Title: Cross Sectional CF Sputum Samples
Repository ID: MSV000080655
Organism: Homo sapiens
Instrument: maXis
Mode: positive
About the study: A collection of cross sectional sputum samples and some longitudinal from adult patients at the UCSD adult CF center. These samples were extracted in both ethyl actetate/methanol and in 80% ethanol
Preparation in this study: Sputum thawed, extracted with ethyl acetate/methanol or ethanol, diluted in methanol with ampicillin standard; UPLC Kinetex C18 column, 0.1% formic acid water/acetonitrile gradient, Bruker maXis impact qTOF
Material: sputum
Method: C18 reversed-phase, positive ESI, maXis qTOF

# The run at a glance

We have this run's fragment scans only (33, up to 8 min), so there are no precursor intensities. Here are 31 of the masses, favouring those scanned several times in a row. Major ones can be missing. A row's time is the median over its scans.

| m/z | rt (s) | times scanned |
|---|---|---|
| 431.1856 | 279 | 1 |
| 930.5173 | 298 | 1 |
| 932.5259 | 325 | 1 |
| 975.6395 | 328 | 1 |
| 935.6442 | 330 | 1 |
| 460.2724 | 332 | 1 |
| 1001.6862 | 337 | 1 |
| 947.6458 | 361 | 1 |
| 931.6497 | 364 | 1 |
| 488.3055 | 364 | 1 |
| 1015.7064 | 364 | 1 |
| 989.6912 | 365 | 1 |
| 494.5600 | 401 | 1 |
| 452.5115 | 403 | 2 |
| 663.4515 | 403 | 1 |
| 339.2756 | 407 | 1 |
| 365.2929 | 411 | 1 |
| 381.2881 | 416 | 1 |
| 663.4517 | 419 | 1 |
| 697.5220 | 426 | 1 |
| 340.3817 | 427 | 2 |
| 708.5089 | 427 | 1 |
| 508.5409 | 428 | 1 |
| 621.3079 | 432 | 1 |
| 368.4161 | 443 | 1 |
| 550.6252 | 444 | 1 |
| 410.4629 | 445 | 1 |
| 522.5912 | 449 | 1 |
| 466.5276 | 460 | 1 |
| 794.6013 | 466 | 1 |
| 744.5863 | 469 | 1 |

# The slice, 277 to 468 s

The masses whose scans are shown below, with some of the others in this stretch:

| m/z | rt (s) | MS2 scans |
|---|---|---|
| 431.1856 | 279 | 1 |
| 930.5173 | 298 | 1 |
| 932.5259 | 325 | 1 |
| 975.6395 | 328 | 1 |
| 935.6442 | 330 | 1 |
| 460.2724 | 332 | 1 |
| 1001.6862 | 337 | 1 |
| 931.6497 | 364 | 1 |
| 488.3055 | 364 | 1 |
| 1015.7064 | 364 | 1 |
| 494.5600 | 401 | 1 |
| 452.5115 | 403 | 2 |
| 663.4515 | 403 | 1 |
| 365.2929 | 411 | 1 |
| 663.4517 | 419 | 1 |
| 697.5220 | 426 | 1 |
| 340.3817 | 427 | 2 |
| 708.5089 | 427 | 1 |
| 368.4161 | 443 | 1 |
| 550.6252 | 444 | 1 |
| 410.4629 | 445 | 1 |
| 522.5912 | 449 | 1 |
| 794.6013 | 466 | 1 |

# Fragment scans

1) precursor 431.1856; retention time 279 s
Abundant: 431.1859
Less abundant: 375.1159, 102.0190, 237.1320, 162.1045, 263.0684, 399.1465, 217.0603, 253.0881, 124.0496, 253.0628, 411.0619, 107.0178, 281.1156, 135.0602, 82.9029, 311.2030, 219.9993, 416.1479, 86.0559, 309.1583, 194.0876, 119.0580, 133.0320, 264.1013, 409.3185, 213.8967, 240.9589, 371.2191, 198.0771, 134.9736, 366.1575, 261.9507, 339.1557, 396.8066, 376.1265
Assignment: Small ions: 102.0190 C3H4NO3+. No formula scored well. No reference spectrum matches.

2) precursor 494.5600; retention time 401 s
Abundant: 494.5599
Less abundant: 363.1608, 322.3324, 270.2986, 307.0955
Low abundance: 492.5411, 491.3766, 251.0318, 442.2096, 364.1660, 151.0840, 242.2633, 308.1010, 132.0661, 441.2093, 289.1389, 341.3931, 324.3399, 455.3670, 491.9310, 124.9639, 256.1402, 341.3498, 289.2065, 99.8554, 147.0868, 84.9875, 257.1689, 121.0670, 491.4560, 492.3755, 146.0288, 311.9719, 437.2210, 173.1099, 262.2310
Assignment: Small ions: 132.0661 C5H10NO3+. No formula scored well. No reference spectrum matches.

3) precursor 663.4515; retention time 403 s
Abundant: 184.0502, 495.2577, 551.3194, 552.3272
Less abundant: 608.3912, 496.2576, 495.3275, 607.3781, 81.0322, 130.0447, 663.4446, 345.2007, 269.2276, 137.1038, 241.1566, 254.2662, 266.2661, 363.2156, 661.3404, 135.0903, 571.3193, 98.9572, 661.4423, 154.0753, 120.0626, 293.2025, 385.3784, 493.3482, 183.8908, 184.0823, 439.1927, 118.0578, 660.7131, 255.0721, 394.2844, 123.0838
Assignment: Ion formula C42H64O4P+; adduct and structure open. This scan alone may not settle the call. Some main peaks are unassigned, so the spectrum may be mixed.

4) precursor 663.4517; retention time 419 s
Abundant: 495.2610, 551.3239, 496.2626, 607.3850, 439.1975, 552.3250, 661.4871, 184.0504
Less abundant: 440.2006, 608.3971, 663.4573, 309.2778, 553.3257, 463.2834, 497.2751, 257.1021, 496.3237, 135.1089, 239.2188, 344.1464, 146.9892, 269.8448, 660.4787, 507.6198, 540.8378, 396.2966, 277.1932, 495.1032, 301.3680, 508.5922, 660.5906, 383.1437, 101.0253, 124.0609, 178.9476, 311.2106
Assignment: Ion formula C42H64O4P+; adduct and structure open. This scan alone may not settle the call.

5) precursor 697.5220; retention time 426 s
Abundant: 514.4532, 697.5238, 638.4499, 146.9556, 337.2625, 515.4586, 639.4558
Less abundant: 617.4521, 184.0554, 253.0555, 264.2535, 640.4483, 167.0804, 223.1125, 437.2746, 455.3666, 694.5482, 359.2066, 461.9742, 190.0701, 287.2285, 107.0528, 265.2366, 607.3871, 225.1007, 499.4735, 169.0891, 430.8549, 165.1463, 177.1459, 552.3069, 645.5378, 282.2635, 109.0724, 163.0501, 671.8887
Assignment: A weak lead: SM 32:1;O2, C37H75N2O6P, [M+Na]+. (p = 0.66).
Fragment ions:
- 167.0804: C8H11N2O2+
- 223.1125: C16H15O+
- 253.0555: C5H15N2NaO6P+
- 359.2066: C15H33N2NaO4P+
- 455.3666: C27H52O3P+
- 638.4499: C34H66NNaO6P+ (C3H9N lost)
- 697.5238: C37H75N2NaO6P+ (precursor)

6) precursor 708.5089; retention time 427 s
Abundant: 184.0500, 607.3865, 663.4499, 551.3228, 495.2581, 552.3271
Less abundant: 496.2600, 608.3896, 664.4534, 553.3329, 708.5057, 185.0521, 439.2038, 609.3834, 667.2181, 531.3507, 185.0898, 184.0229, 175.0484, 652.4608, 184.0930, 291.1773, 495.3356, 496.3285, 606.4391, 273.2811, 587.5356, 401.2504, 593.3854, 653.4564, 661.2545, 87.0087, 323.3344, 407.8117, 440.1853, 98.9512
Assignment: Precursor loses C2H7N to 663.4499. Small ions: 87.0087 C3H3O3+. No formula scored well. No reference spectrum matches.

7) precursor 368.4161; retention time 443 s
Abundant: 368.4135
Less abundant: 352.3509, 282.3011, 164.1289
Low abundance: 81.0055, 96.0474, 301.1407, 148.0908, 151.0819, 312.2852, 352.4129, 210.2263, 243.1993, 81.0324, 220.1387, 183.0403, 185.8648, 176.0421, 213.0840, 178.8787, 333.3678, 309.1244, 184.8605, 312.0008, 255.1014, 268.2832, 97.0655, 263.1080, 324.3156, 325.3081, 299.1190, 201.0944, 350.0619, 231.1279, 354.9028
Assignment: Small ions: 164.1289 C7H18NO3+, 97.0655 C6H9O+. No formula scored well. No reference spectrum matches.

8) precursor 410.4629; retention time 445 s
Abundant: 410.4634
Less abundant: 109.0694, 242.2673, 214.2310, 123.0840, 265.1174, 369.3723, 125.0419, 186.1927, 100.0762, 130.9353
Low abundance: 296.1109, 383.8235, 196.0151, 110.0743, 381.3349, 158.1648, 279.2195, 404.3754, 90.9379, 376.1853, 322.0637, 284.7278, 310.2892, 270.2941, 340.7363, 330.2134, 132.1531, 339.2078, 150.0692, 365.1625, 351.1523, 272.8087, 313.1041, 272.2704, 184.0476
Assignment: Small ions: 158.1648 C8H20N3+, 100.0762 C5H10NO+. No formula scored well. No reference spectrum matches.

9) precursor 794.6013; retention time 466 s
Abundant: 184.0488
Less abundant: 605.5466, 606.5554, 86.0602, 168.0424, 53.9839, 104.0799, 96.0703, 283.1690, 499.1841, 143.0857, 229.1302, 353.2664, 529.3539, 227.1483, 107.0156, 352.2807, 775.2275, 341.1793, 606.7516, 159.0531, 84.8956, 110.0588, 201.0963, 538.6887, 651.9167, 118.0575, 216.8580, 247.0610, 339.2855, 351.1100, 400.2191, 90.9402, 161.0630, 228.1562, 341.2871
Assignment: Small ions: 143.0857 C11H11+, 86.0602 C4H8NO+. No formula scored well. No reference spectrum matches.

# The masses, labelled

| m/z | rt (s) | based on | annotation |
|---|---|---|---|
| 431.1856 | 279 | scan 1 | no label |
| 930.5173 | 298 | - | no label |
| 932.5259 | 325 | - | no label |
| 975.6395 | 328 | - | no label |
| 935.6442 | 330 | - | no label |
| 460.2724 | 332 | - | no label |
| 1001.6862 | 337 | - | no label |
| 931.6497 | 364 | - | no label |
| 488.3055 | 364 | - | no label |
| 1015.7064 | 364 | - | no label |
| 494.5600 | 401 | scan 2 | no label |
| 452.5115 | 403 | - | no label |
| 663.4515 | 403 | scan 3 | probably C42H64O4P+ (the spectrum may be mixed) |
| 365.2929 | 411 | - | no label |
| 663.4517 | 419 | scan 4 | probably C42H64O4P+ |
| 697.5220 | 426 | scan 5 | tentatively SM 32:1;O2, C37H75N2O6P [M+Na]+ |
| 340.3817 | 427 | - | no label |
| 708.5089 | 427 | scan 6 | no label |
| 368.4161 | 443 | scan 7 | no label |
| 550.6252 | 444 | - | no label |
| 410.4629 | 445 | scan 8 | no label |
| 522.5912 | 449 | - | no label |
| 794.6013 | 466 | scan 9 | no label |